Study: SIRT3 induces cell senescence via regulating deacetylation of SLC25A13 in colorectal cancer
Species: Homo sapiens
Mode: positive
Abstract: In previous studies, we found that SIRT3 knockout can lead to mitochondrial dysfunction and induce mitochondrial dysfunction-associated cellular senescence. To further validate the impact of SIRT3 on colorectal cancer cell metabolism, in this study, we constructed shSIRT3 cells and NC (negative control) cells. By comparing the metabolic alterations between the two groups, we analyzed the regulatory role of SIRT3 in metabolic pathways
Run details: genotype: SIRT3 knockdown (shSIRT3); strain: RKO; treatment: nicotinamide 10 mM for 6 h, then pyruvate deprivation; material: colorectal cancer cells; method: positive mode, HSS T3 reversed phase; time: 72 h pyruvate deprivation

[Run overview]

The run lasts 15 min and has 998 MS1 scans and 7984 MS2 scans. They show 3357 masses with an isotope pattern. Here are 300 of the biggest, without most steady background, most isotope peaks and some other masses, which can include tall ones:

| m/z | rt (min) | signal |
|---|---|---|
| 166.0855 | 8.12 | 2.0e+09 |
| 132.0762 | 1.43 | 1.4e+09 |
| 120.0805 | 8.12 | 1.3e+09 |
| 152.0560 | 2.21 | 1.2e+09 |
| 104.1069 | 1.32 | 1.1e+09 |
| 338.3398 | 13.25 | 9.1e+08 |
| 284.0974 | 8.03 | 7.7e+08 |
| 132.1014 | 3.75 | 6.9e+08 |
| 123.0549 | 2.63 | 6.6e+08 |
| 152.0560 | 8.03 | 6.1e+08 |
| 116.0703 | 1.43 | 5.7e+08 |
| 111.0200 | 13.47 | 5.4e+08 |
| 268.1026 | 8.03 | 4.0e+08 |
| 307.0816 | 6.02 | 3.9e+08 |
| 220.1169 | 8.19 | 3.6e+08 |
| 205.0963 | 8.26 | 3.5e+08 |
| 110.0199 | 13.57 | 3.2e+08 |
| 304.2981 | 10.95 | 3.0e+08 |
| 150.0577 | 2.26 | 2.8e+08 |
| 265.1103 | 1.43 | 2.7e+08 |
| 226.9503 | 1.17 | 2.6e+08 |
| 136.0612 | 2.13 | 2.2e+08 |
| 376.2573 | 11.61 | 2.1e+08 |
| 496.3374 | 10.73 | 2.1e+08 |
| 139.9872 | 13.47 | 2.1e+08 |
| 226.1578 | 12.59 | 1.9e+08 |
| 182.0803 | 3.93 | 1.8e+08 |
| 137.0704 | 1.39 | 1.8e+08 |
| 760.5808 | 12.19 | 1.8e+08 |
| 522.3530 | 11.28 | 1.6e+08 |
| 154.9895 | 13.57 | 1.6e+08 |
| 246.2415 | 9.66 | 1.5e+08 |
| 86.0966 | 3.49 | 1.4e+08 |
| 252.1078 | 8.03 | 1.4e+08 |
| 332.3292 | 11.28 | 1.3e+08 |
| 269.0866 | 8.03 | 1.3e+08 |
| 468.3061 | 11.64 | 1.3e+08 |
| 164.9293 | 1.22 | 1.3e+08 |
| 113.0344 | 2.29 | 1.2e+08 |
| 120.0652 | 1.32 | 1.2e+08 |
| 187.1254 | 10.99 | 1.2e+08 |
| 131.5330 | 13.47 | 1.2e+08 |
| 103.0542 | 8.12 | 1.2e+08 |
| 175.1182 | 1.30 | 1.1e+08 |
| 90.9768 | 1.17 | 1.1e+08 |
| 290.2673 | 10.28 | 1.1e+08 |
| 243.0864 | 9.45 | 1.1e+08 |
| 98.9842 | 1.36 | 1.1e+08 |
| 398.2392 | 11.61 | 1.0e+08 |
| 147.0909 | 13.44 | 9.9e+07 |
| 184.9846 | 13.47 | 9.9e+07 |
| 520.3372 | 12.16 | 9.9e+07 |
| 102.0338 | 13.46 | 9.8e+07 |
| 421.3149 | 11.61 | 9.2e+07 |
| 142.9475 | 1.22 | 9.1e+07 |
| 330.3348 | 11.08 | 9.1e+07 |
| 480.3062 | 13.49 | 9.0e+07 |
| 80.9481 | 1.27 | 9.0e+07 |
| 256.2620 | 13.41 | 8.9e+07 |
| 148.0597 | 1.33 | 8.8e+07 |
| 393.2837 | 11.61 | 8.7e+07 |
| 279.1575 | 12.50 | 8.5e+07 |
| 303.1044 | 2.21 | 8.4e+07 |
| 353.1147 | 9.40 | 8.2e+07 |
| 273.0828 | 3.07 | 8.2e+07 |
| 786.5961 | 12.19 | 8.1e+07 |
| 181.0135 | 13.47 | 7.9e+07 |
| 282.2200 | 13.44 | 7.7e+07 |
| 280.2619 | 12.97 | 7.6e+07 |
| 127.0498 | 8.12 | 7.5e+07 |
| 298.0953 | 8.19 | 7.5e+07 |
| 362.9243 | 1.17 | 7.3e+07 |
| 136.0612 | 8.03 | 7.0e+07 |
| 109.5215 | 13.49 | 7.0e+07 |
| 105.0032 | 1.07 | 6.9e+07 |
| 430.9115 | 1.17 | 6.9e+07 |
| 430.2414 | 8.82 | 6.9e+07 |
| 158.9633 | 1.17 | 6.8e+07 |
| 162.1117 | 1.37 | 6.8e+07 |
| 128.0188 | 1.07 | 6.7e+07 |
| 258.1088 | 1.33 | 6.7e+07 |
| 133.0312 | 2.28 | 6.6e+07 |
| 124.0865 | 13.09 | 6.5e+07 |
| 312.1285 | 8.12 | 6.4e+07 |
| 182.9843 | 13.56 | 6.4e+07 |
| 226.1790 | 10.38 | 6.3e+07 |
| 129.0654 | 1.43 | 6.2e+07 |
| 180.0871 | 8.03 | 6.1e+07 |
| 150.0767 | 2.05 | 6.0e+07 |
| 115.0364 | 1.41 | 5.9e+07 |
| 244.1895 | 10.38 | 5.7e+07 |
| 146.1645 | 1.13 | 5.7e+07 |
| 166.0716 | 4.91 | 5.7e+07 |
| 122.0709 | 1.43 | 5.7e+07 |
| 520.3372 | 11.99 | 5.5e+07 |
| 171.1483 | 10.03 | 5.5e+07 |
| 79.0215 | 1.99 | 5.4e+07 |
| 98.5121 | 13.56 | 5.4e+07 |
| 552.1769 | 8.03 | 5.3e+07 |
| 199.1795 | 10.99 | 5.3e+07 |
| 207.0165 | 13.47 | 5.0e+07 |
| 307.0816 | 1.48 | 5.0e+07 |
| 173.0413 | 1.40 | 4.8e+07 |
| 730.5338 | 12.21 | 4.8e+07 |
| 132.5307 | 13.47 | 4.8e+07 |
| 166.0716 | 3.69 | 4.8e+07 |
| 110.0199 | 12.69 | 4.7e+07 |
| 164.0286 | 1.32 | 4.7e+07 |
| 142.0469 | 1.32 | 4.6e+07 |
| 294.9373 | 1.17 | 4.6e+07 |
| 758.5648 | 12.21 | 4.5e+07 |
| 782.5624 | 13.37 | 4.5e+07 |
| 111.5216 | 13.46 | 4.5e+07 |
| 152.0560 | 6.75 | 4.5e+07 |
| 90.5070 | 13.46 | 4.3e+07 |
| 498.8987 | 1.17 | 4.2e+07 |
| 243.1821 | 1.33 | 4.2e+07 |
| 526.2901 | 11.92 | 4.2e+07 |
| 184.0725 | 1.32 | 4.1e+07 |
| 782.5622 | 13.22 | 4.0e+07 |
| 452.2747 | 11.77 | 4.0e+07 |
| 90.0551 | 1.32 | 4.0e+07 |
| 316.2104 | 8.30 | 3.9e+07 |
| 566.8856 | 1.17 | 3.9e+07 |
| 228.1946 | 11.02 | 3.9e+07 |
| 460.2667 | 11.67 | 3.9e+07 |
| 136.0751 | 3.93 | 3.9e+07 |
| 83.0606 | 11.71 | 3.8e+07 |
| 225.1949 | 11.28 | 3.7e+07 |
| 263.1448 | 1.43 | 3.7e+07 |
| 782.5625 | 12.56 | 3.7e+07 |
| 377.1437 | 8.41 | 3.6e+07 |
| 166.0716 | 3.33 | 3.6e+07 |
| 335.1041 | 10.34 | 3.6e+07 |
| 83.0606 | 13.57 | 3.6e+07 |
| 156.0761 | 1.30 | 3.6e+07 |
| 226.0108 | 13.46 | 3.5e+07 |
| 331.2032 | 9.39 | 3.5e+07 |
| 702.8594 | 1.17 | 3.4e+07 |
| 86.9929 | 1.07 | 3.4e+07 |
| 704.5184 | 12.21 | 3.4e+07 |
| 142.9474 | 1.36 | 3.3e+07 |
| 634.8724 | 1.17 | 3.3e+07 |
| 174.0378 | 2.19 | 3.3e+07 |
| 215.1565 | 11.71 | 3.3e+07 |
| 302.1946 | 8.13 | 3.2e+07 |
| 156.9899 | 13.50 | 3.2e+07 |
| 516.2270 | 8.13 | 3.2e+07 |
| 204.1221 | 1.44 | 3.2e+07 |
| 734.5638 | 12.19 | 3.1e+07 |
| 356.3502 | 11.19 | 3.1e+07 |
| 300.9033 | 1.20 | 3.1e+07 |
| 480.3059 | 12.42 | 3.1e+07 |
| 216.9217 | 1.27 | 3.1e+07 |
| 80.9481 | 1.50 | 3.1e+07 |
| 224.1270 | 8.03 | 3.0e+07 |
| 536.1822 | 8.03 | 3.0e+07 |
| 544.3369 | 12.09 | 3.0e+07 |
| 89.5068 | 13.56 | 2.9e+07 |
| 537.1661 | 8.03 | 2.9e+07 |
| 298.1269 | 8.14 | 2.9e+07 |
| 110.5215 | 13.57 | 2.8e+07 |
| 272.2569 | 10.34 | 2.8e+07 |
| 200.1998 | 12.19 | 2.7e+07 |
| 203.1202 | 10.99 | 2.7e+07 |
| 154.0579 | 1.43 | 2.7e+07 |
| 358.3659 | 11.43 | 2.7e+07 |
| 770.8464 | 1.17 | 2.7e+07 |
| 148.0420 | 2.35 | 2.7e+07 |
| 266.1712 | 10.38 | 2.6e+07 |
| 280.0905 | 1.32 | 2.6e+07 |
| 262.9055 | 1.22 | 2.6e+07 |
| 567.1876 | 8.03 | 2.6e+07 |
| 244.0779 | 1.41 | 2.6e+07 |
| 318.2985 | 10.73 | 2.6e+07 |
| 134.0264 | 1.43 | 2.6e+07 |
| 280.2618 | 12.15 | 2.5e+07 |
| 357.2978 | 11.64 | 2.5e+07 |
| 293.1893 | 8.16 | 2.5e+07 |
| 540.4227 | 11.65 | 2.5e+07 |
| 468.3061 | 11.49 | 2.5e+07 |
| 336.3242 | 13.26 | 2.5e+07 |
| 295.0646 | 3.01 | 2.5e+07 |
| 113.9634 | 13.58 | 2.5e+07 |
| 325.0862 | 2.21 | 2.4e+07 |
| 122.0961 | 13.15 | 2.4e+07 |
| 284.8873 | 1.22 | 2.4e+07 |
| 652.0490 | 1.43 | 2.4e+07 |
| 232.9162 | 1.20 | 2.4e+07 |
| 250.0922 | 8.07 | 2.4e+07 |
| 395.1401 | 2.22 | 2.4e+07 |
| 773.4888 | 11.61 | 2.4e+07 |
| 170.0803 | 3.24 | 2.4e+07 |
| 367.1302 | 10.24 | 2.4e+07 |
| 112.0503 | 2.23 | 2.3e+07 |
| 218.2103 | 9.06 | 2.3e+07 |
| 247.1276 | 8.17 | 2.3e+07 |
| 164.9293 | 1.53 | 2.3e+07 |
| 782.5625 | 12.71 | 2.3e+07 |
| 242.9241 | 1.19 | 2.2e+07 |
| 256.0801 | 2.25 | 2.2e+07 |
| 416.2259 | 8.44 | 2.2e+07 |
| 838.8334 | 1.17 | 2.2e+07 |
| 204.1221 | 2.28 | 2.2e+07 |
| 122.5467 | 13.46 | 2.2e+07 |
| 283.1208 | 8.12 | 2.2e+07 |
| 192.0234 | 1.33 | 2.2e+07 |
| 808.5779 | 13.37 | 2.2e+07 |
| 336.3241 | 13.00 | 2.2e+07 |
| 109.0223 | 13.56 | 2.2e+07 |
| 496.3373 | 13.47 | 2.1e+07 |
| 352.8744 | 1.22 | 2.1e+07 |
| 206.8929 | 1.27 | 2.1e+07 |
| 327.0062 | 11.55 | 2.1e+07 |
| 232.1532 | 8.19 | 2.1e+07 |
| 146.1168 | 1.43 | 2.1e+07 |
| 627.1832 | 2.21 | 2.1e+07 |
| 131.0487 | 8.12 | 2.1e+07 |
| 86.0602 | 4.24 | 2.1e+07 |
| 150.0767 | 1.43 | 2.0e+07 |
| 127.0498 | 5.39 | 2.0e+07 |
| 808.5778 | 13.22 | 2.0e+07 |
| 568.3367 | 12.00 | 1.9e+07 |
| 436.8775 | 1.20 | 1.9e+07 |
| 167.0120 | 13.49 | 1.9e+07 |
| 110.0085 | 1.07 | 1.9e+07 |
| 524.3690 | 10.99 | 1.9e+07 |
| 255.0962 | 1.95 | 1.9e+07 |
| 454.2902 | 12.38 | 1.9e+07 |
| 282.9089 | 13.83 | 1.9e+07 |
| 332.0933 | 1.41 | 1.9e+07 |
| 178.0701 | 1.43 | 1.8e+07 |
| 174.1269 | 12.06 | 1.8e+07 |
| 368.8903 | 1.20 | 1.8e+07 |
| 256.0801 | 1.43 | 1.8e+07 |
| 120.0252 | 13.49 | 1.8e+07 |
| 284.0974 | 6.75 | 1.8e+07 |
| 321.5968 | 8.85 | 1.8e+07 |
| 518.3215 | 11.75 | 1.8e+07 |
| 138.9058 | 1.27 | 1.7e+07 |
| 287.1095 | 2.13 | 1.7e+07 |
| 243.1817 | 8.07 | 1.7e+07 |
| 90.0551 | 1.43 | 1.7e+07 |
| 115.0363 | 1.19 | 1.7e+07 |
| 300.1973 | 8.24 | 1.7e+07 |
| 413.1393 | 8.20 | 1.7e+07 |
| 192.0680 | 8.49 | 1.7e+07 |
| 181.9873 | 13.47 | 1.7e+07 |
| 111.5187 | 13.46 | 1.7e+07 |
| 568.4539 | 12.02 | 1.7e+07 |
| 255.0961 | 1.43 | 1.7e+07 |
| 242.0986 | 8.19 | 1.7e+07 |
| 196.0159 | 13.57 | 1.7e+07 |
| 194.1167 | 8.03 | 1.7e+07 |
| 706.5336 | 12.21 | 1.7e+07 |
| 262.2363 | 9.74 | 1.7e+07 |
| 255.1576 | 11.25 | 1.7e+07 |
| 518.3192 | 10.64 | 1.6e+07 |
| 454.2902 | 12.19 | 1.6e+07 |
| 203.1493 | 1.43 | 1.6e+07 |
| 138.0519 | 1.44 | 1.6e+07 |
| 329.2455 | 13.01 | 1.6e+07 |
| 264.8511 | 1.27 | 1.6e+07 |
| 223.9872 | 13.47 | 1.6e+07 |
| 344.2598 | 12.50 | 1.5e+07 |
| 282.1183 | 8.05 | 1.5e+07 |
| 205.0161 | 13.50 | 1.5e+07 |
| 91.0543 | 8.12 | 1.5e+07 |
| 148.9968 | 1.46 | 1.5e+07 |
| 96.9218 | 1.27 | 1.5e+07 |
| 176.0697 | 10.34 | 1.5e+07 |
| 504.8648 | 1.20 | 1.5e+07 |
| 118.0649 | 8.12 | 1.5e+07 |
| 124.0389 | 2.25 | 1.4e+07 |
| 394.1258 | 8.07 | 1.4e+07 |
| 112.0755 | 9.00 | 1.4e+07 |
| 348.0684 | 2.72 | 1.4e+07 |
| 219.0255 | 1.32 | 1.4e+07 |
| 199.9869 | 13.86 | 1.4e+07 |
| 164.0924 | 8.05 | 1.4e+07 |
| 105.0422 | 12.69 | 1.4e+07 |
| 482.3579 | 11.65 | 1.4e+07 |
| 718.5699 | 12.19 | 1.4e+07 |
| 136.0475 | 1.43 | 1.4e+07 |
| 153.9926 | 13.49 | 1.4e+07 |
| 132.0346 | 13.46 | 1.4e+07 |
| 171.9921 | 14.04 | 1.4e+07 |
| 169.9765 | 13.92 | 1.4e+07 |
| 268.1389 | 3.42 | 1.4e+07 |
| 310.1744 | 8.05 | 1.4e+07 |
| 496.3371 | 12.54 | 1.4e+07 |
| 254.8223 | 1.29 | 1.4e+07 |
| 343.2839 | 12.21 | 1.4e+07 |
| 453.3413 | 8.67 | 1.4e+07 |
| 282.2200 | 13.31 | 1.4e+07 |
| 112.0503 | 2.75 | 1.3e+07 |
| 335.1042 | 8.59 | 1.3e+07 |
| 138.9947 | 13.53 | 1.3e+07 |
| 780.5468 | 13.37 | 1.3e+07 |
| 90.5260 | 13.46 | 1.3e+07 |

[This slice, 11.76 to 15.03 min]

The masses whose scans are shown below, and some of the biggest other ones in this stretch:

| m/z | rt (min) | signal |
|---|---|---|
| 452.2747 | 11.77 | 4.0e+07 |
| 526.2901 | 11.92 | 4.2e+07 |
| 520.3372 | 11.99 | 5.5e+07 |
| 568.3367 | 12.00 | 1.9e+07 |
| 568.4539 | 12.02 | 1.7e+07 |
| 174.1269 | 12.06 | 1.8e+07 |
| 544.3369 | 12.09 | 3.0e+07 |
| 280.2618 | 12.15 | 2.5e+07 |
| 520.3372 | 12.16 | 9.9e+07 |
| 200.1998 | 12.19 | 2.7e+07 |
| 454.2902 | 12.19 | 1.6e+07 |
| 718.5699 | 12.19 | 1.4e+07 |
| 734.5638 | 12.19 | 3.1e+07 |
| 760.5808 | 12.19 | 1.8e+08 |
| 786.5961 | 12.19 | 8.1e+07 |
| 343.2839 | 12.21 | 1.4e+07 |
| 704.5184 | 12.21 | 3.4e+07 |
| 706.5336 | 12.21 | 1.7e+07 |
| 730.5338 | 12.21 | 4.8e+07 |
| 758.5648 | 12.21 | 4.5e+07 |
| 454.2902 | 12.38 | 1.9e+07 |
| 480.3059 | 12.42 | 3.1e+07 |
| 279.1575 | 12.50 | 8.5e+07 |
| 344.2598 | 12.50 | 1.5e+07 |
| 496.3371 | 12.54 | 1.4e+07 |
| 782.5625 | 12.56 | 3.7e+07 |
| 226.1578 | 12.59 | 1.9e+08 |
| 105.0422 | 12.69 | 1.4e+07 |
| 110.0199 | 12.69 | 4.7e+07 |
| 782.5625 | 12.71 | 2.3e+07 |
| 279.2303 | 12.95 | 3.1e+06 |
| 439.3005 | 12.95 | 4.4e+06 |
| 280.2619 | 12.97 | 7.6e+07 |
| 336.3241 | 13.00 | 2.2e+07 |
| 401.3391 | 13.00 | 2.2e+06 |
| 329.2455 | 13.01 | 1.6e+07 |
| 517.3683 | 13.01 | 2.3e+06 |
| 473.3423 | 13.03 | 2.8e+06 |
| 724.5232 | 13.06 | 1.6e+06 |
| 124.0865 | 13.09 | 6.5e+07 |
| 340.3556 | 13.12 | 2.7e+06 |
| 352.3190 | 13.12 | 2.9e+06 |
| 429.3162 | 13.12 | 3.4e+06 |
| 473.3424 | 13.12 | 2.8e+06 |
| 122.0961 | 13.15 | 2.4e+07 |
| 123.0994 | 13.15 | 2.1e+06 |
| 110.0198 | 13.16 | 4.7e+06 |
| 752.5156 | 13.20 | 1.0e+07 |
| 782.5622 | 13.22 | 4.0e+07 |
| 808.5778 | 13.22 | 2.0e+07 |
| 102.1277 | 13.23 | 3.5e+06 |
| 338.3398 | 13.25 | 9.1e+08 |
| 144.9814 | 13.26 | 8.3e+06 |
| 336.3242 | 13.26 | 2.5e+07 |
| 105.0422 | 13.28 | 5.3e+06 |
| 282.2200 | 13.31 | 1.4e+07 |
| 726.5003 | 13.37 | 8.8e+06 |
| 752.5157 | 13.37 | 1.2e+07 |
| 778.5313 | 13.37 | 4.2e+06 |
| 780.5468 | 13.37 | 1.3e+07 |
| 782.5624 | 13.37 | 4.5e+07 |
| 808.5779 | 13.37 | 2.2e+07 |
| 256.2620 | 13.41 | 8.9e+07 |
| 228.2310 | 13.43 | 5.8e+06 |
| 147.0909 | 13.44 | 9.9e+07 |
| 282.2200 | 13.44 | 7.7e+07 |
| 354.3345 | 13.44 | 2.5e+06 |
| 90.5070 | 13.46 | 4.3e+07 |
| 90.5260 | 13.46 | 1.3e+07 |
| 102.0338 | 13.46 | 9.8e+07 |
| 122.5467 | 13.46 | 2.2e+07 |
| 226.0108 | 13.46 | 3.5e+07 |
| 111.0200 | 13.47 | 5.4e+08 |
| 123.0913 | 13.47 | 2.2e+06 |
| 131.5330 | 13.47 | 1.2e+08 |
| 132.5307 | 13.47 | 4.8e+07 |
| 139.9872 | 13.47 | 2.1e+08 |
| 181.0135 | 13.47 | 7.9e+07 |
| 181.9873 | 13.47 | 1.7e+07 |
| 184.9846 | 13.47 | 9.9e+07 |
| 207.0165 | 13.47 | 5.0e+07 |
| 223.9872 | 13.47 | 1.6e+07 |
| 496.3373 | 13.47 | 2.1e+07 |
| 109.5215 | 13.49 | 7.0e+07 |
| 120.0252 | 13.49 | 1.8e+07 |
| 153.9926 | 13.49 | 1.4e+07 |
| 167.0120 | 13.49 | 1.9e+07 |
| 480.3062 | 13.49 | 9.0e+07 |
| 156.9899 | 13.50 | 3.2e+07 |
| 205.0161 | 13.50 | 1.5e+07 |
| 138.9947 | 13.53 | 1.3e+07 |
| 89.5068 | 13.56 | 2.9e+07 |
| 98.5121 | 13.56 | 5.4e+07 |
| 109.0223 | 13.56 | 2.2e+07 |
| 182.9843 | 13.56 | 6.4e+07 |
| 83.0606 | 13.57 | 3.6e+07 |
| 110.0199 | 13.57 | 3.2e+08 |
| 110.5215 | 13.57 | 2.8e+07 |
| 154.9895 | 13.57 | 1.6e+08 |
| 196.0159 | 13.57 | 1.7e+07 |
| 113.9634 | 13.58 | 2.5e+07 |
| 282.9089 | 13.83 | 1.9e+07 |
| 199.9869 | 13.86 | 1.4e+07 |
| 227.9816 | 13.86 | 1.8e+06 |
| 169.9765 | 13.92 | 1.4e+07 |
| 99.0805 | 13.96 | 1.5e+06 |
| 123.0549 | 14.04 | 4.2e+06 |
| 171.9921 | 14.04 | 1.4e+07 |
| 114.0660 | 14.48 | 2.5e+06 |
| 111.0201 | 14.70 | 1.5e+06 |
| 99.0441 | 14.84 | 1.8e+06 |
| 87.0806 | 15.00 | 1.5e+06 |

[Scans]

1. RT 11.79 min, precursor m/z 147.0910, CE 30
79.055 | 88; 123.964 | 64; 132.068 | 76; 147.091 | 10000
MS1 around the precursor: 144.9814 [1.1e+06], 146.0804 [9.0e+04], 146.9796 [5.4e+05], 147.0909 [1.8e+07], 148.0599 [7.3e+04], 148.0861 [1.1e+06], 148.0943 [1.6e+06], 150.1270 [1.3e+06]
Ion C9H11N2+, likely [M+H]+ of C9H10N2; structure open. (p = 0.84).
Chance of each structure for C9H10N2 [M+H]+: Dimethylbenzimidazole, Cc1cc2nc[nH]c2cc1C 17% | 2,6-dimethyl-1H-benzimidazole, Cc1ccc2nc(C)[nH]c2c1 17% | 2,4-dimethyl-1H-benzimidazole, Cc1nc2c(C)cccc2[nH]1 4% | 1,2-dimethylbenzimidazole, Cc1nc2ccccc2n1C 3% | other 59%

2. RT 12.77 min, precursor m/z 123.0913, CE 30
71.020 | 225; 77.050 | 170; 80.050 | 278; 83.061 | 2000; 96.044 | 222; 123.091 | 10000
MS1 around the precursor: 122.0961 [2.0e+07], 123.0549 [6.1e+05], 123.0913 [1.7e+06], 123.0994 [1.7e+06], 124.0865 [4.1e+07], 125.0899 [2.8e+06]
By mass alone: 83.061 C4H7N2+. Candidate ion formulas, none certain: C7H11N2+, score 0.24. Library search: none. The spectrum may be mixed.

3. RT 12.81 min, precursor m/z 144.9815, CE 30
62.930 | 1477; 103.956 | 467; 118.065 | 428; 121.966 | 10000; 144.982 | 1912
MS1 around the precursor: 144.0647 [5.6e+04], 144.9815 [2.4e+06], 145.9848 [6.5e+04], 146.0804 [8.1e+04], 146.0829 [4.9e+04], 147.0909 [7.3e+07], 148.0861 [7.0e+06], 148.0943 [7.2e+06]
Likely inorganic or metal-containing ion. A better scan would help confirm this. (p = 0.78)

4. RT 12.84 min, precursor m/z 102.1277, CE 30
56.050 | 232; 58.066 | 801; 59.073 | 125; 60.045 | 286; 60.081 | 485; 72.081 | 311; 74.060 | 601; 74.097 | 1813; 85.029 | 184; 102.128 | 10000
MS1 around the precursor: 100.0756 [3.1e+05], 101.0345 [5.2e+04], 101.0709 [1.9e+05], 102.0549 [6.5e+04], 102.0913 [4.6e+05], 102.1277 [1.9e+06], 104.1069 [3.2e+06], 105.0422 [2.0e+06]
Losses from the precursor: C2H4 to 74.097, C3H6 to 60.081. Likely Triethylamine, CCN(CC)CC (C6H15N, [M+H]+). (p = 0.73).
Chance of each structure for C6H15N [M+H]+: Triethylamine, CCN(CC)CC 73% | other 27%

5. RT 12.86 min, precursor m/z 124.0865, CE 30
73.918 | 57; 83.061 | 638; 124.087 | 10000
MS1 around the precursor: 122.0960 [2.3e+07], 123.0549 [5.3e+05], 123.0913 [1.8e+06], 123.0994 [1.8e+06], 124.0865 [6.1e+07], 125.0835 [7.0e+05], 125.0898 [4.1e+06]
The ion is C6H10N3+. A better scan would help confirm this. (p = 0.94)

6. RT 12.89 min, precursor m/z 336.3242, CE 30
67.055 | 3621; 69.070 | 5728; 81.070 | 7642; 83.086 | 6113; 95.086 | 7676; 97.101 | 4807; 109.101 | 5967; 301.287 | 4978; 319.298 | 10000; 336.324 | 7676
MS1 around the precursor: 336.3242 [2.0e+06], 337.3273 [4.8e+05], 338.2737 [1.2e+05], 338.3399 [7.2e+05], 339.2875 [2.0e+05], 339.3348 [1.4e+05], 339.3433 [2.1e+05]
Losses from the precursor: NH3 to 319.298, H2O + NH3 to 301.287. The ion is C22H42NO+. (p = 0.99)

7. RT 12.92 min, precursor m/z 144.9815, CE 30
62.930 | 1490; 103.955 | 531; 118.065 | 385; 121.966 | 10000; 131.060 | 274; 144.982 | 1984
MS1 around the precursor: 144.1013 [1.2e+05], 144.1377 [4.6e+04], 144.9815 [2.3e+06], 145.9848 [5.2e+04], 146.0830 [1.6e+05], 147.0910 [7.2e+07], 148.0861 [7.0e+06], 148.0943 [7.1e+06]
Likely inorganic or metal-containing ion. (p = 0.80)

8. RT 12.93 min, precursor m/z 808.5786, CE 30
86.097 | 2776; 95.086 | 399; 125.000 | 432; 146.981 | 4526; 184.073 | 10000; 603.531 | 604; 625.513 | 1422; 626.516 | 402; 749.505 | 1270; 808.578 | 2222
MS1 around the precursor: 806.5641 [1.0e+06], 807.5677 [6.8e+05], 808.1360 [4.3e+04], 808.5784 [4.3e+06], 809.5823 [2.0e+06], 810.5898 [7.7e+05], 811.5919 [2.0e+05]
Tentative composition C44H84NNaO8P+. (p = 0.52)

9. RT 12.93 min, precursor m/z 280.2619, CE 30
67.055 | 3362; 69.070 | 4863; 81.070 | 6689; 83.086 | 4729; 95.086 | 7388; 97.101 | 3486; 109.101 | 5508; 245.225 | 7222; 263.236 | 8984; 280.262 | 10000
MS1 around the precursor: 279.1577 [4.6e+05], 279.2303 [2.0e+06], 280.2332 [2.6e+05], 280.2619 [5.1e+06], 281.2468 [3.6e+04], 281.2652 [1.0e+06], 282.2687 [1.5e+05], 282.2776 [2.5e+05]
Losses from the precursor: NH3 to 263.236, H2O + NH3 to 245.225. The ion is C18H34NO+. (p = 1.00)

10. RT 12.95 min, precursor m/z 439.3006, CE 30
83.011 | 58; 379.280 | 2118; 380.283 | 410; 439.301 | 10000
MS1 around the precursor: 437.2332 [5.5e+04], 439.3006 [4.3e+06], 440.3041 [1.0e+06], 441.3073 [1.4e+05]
Tentative composition C23H44NaO6+. (p = 0.89).
Chance of each structure for C23H44O6 [M+Na]+: 2-O-[(3r)-3-(acetyloxy)octadecanoyl]-glycerol, CCCCCCCCCCCCCCCC(CC(=O)OC(CO)CO)OC(C)=O 33% | other 67%

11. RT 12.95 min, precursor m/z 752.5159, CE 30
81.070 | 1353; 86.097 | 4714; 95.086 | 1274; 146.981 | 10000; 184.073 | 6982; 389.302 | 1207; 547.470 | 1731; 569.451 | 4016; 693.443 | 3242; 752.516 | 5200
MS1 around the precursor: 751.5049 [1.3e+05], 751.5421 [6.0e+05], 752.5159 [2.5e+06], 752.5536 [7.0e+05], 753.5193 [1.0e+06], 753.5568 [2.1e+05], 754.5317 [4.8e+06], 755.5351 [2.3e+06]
Ion C40H76NNaO8P+, likely [M+Na]+ of C40H76NO8P; structure open. (p = 0.86)

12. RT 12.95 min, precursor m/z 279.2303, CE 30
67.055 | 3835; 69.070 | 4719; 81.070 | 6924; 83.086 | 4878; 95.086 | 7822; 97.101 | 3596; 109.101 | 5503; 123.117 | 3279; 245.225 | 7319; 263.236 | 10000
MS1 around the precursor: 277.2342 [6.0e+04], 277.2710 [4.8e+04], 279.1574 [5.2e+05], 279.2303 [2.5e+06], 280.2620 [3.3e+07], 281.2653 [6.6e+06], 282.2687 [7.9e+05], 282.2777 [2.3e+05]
The ion is C18H31O2+. (p = 1.00)

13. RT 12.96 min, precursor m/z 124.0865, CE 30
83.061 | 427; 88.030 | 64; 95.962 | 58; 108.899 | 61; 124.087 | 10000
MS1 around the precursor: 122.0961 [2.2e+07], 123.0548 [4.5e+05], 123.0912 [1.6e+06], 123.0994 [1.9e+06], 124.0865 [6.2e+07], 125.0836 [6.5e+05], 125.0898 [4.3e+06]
Tentative composition C6H10N3+. (p = 0.72)

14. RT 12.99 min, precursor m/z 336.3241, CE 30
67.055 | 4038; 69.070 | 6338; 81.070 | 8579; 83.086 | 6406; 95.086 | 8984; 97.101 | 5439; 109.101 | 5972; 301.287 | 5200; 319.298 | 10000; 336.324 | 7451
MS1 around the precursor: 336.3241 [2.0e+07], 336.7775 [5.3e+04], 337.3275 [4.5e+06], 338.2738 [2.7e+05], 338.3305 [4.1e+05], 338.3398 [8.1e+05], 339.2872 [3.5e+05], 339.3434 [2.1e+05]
Losses from the precursor: NH3 to 319.298, H2O + NH3 to 301.287. The ion is C22H42NO+. (p = 0.99)

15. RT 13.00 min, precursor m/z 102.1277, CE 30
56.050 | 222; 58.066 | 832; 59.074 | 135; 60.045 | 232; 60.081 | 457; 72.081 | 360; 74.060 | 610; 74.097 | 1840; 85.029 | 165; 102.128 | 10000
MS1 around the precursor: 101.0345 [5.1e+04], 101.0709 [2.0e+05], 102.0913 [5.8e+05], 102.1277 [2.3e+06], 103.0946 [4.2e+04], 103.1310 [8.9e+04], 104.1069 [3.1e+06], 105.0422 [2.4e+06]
Losses from the precursor: C2H4 to 74.097, C3H6 to 60.081. Likely Triethylamine, CCN(CC)CC (C6H15N, [M+H]+). (p = 0.74).
Chance of each structure for C6H15N [M+H]+: Triethylamine, CCN(CC)CC 74% | other 26%

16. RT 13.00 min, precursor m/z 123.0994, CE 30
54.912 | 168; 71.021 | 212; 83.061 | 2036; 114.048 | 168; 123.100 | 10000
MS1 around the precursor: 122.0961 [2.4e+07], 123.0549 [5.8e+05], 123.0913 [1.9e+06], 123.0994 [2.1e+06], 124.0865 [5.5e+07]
Tentative composition C8H12N+. The selected precursor is its M+1 isotope peak. The spectrum may be mixed.

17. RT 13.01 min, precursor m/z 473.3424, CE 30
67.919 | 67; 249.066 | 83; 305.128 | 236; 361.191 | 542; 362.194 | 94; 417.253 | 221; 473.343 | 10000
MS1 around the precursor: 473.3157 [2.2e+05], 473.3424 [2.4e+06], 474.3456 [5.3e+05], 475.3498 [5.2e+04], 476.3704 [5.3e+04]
Tentative composition C24H50NaO7+. Another ion of the same compound would help confirm this.

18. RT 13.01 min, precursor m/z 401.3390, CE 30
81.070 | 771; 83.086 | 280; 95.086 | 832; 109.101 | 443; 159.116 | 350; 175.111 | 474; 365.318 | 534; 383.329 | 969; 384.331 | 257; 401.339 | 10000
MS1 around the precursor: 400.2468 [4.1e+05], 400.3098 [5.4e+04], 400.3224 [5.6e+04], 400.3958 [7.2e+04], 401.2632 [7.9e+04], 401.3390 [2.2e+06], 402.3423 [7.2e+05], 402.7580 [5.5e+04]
The ion is C27H45O2+. (p = 1.00) Likely class: Steroids and steroid derivatives.

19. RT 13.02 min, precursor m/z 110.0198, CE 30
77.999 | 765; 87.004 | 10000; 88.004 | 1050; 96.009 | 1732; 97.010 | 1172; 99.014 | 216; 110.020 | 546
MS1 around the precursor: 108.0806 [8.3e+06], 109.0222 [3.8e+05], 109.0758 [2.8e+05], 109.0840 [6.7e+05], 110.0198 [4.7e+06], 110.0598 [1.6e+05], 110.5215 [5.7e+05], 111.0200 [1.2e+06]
Likely inorganic or metal-containing ion. A better scan would help confirm this. (p = 0.90)

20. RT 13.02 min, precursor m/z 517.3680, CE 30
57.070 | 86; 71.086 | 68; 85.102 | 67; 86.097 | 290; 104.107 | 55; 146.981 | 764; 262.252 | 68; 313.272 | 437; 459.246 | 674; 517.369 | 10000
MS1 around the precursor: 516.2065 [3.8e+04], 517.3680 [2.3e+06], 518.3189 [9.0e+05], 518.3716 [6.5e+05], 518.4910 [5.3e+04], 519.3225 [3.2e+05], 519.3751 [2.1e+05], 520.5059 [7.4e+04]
By mass alone: 104.107 C5H14NO+, 86.097 C5H12N+, 85.102 C6H13+, 71.086 C5H11+. Often a marker: 86.097 (leucine or isoleucine immonium); isomers are possible. Formula: undetermined. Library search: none.

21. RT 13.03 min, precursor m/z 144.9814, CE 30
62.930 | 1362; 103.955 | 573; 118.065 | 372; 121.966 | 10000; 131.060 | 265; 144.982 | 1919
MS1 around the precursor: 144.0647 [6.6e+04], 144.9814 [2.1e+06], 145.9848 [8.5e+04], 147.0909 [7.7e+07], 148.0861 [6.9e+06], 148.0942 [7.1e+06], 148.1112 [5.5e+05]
Likely inorganic or metal-containing ion. (p = 0.80)

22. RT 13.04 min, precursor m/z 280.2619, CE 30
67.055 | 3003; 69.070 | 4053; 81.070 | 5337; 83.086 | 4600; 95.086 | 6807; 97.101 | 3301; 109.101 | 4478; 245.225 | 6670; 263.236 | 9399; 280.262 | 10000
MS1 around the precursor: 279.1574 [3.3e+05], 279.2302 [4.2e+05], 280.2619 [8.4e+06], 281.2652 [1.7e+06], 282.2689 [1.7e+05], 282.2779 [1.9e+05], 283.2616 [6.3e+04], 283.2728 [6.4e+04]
Losses from the precursor: NH3 to 263.236, H2O + NH3 to 245.225. The ion is C18H34NO+. (p = 1.00) Likely class: Fatty Acyls.

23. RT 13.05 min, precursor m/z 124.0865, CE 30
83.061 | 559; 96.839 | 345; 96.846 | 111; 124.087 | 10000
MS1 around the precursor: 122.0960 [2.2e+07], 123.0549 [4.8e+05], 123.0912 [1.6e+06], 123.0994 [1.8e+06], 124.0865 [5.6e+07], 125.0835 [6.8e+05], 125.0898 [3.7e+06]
The ion is C6H10N3+. A better scan would help confirm this. (p = 0.95)

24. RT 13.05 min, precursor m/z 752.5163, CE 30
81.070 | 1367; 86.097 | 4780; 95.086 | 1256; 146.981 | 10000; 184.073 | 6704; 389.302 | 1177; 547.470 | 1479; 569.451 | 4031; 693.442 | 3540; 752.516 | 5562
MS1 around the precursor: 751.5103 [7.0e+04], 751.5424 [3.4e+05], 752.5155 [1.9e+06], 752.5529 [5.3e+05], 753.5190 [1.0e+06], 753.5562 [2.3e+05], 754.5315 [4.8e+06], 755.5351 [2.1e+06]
Ion C40H76NNaO8P+, likely [M+Na]+ of C40H76NO8P; structure open. (p = 0.86)

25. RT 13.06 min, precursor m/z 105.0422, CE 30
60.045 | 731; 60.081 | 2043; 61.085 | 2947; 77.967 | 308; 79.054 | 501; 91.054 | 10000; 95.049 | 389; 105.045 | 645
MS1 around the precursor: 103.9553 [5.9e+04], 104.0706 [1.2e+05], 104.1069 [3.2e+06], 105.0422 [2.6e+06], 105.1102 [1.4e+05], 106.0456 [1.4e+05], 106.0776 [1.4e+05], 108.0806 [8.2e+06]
By mass alone: 60.045 C2H6NO+. Formula: undetermined. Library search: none.

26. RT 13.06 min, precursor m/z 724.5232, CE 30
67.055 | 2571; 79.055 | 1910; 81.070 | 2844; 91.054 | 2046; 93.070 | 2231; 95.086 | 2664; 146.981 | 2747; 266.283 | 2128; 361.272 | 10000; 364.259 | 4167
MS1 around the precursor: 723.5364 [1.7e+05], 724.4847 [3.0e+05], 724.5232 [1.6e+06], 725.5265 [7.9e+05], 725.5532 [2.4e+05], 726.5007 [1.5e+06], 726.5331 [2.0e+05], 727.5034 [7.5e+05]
A weak lead: PE O-36:5, C41H74NO7P, [M+H]+. (p = 0.51)

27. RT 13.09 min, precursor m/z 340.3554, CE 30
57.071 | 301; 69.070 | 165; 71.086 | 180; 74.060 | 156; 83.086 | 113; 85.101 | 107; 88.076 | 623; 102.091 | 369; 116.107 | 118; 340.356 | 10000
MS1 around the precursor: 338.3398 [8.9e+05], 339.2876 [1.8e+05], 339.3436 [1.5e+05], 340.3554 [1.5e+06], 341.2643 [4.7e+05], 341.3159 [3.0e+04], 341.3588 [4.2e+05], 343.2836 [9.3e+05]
[M+H]+ of C22H45NO; a weak lead is Docosanamide, CCCCCCCCCCCCCCCCCCCCCC(N)=O or something close to it. (p = 0.65)

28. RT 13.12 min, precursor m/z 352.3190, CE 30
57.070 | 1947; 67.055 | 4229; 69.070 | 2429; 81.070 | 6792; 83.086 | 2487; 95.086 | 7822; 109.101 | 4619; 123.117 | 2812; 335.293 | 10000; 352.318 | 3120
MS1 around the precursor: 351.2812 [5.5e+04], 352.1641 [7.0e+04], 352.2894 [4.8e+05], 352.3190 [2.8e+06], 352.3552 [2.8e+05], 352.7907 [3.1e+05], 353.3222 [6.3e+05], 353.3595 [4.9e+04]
Losses from the precursor: NH3 to 335.293. A weak lead: FA 22:3, C22H38O2, [M+NH4]+. (p = 0.52)

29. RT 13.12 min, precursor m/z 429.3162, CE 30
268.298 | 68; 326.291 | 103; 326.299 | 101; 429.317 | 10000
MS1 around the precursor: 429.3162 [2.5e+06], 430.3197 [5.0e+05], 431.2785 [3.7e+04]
The ion is C22H46NaO6+. Another ion of the same compound would help confirm this.

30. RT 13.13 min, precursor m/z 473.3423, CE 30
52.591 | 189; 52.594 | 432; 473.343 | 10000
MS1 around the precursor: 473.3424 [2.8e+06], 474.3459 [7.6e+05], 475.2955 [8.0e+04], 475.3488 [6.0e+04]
The ion is C24H50NaO7+. Another ion of the same compound would help confirm this.

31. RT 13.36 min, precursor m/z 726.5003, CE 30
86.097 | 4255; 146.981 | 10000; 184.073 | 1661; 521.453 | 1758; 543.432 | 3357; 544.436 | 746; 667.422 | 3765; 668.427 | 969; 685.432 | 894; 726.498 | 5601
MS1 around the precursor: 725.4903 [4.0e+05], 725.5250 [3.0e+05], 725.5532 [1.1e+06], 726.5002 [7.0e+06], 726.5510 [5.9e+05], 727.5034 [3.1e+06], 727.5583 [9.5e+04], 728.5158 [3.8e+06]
By mass alone: 86.097 C5H12N+. Formula: undetermined. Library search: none.

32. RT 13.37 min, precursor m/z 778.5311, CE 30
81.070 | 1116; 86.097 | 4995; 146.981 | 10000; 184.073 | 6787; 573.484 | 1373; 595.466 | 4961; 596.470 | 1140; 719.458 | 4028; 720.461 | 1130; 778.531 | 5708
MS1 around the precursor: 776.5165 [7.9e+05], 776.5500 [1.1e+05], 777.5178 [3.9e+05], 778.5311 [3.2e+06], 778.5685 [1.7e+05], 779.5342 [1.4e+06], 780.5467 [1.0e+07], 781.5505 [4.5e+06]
Ion C42H78NNaO8P+, likely [M+Na]+ of C42H78NO8P; structure open. (p = 0.95)

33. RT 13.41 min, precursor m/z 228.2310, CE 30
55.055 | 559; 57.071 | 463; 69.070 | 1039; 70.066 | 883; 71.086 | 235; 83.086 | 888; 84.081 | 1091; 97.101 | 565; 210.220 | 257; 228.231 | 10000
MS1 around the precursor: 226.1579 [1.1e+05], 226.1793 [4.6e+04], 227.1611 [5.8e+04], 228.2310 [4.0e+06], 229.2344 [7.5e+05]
Losses from the precursor: H2O to 210.220. Ion C14H30NO+, likely [M+H]+ of C14H29NO; structure open. (p = 0.87)

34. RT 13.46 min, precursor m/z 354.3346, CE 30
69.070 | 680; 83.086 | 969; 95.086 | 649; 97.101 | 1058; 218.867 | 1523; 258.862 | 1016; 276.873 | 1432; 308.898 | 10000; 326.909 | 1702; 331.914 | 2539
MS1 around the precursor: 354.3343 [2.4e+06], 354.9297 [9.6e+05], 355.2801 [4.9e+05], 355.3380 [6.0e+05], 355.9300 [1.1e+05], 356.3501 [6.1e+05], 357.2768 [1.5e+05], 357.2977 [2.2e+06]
The ion is C22H44NO2+. A better scan would help confirm this. Some main peaks are unassigned, so the spectrum may be mixed.

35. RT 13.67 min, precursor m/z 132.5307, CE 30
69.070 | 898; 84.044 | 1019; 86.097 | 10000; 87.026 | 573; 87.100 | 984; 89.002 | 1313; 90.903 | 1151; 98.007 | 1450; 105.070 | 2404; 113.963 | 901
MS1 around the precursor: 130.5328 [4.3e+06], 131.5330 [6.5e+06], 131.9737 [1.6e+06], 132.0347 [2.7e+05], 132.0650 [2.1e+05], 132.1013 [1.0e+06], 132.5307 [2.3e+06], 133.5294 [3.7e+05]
Formula: undetermined. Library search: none. The spectrum may be mixed.

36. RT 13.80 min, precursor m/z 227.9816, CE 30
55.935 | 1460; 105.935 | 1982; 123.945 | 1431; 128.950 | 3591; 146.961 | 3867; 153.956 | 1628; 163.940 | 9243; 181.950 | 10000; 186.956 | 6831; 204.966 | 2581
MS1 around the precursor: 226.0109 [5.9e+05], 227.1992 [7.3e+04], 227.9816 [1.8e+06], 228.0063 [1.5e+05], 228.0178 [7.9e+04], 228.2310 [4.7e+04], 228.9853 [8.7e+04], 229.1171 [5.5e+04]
Likely inorganic or metal-containing ion. (p = 0.80)

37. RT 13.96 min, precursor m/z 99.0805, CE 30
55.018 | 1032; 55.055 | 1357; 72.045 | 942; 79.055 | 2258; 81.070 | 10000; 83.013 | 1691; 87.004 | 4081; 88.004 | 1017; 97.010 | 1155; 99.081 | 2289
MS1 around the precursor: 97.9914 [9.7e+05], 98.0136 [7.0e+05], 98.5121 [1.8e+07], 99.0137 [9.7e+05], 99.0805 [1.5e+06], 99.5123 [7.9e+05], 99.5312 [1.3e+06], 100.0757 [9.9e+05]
The ion is C6H11O+. (p = 0.92)

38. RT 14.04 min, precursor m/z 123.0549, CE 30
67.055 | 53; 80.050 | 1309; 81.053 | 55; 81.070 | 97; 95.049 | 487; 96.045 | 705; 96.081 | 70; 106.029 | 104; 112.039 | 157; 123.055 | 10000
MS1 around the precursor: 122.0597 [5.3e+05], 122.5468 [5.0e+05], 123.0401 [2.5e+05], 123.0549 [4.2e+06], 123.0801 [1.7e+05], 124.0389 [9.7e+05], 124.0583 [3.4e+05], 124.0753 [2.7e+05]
The ion is C6H7N2O+. (p = 1.00) Likely class: Pyridines and derivatives.

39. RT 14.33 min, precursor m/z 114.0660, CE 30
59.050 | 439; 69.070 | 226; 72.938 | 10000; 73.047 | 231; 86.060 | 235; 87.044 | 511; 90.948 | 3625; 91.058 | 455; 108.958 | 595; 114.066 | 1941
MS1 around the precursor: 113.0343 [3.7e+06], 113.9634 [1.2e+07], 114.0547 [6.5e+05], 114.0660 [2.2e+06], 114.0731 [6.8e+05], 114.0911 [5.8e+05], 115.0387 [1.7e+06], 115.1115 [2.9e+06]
Tentative composition C4H8N3O+. The call may need more than this one scan. Some main peaks are unassigned, so the spectrum may be mixed. The spectrum may be mixed.

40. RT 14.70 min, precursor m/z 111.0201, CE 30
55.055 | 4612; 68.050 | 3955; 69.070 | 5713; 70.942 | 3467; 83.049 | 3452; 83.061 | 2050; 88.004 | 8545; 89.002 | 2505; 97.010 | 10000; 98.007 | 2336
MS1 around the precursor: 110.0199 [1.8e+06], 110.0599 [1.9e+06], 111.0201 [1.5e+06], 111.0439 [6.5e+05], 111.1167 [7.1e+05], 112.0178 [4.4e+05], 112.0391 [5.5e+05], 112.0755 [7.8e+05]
Formula: undetermined. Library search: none. The spectrum may be mixed.

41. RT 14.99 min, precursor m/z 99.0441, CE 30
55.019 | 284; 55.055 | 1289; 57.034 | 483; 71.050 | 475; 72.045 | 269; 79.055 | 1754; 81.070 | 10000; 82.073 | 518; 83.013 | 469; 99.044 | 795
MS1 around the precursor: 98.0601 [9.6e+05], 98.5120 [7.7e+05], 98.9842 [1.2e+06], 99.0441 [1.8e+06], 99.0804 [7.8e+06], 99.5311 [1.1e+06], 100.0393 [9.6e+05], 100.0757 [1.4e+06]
Ion C5H7O2+, likely [M+H]+ of C5H6O2; structure open. Some main peaks are unassigned, so the spectrum may be mixed. The spectrum may be mixed.

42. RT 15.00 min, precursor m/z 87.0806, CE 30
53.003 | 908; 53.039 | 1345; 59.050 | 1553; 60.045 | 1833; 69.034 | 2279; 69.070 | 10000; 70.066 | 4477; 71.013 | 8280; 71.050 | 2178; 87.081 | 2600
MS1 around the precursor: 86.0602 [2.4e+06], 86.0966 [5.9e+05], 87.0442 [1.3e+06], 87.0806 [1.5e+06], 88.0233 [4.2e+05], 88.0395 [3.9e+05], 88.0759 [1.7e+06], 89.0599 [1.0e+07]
Losses from the precursor: H2O to 69.070, C2H4 to 59.050. By mass alone: 71.050 C4H7O+, 69.070 C5H9+. Formula: undetermined. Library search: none.

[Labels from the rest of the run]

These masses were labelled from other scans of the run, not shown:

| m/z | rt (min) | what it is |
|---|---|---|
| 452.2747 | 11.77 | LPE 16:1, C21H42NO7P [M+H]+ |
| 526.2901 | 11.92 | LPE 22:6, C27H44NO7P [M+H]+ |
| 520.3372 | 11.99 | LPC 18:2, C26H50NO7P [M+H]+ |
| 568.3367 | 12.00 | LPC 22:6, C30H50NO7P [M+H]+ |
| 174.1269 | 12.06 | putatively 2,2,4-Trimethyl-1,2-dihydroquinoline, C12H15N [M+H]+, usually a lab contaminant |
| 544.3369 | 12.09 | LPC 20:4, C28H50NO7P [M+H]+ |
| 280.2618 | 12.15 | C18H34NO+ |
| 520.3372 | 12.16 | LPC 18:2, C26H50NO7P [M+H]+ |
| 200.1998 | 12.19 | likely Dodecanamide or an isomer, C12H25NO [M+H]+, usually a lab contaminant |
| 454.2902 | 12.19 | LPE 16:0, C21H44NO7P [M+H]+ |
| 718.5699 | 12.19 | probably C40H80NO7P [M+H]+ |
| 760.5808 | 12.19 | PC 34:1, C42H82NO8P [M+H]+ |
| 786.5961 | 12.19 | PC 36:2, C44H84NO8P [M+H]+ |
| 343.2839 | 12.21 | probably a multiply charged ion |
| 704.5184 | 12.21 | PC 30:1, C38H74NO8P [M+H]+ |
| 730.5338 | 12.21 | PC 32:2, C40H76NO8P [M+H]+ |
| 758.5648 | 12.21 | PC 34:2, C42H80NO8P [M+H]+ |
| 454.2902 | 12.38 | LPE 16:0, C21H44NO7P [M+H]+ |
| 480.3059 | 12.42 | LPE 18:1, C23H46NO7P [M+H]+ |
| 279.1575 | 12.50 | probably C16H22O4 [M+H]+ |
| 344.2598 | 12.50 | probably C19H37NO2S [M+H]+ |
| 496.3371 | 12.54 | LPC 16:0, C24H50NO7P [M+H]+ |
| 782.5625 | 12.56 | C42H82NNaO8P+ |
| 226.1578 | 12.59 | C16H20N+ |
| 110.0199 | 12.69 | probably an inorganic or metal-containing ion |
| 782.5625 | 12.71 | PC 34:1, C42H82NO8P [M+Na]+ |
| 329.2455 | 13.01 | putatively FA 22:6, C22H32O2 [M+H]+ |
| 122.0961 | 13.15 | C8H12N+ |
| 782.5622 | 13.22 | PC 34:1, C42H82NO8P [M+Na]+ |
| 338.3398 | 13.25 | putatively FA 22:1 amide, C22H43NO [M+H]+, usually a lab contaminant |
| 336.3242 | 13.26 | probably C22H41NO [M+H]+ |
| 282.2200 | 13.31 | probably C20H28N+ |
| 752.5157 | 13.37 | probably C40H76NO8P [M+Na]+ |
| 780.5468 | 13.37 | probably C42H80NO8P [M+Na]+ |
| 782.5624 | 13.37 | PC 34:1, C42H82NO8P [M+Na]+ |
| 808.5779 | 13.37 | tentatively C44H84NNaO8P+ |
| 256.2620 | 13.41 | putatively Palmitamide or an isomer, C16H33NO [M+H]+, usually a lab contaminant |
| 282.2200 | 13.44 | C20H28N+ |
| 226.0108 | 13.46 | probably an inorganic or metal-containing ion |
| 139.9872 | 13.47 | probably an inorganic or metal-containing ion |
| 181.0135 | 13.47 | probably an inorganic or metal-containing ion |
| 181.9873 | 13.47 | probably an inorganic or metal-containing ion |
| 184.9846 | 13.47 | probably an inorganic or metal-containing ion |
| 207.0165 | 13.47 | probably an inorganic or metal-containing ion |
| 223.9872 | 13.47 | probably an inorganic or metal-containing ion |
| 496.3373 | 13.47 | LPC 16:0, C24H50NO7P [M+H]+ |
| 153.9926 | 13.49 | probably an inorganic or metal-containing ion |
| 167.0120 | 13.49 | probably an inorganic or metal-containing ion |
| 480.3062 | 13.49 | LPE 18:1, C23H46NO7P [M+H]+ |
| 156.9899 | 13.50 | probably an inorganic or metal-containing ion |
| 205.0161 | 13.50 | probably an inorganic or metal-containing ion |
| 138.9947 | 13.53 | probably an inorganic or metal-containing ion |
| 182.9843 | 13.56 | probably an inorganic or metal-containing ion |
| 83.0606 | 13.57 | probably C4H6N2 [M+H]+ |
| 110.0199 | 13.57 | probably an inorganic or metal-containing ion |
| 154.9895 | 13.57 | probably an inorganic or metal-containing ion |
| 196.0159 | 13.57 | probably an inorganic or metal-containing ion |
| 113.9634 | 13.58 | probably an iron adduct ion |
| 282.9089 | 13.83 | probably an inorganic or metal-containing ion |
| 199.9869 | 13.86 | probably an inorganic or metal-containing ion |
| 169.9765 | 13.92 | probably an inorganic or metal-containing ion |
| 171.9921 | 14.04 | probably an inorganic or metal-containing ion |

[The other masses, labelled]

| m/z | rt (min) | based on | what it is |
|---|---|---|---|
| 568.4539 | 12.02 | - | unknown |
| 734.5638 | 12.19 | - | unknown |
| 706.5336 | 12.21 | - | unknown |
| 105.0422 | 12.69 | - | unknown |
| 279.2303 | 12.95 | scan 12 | C18H31O2+ |
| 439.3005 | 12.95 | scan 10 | tentatively C23H44NaO6+ |
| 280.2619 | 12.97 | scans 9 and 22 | C18H34NO+ |
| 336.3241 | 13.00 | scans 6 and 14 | C22H42NO+ |
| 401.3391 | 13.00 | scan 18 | C27H45O2+ |
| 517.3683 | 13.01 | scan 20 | unknown |
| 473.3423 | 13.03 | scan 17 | tentatively C24H50NaO7+ |
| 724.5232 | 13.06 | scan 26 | tentatively PE O-36:5, C41H74NO7P [M+H]+ |
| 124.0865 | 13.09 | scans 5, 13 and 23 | probably C6H10N3+ |
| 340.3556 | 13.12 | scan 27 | tentatively Docosanamide or an isomer, C22H45NO [M+H]+, usually a lab contaminant |
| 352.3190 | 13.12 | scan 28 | tentatively FA 22:3, C22H38O2 [M+NH4]+ |
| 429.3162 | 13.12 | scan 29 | probably C22H46NaO6+, in a PEG-type series, so probably a contaminant |
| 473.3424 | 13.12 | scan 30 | probably C24H50NaO7+, in a PEG-type series, so probably a contaminant |
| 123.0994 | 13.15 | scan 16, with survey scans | probably an isotope peak of 122.0961 |
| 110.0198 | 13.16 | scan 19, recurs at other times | probably an inorganic or metal-containing ion (perhaps background, or a peak's tail) |
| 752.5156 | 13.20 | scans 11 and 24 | probably C40H76NO8P [M+Na]+ |
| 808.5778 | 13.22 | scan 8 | tentatively C44H84NNaO8P+ |
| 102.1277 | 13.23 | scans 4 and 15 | likely Triethylamine, C6H15N [M+H]+, usually a lab contaminant |
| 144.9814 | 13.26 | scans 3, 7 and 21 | probably an inorganic or metal-containing ion |
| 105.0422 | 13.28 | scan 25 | unknown |
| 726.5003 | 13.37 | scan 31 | unknown |
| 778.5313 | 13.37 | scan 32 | probably C42H78NO8P [M+Na]+ |
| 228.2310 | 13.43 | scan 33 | probably C14H29NO [M+H]+ |
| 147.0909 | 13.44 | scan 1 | probably C9H10N2 [M+H]+ |
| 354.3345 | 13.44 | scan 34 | probably C22H44NO2+ (the spectrum may be mixed) |
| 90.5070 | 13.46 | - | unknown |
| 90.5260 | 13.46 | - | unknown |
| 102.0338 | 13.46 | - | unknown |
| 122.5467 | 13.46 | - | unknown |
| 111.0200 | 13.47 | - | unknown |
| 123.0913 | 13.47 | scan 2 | unknown |
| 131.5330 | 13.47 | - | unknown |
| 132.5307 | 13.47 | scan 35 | unknown |
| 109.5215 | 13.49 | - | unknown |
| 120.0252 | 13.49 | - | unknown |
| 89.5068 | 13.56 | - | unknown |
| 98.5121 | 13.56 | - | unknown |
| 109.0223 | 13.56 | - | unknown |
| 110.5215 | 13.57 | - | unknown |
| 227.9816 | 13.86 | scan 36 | probably an inorganic or metal-containing ion |
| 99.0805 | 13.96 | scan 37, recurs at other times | C6H11O+ (perhaps background, or a peak's tail) |
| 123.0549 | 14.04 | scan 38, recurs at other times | C6H7N2O+ (perhaps background, or a peak's tail) |
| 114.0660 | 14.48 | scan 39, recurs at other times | tentatively C4H8N3O+ (the spectrum may be mixed) (perhaps background, or a peak's tail) |
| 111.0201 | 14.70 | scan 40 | unknown |
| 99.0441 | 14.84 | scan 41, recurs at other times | probably C5H6O2 [M+H]+ (the spectrum may be mixed) (perhaps background, or a peak's tail) |
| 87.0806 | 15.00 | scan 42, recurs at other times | unknown (perhaps background, or a peak's tail) |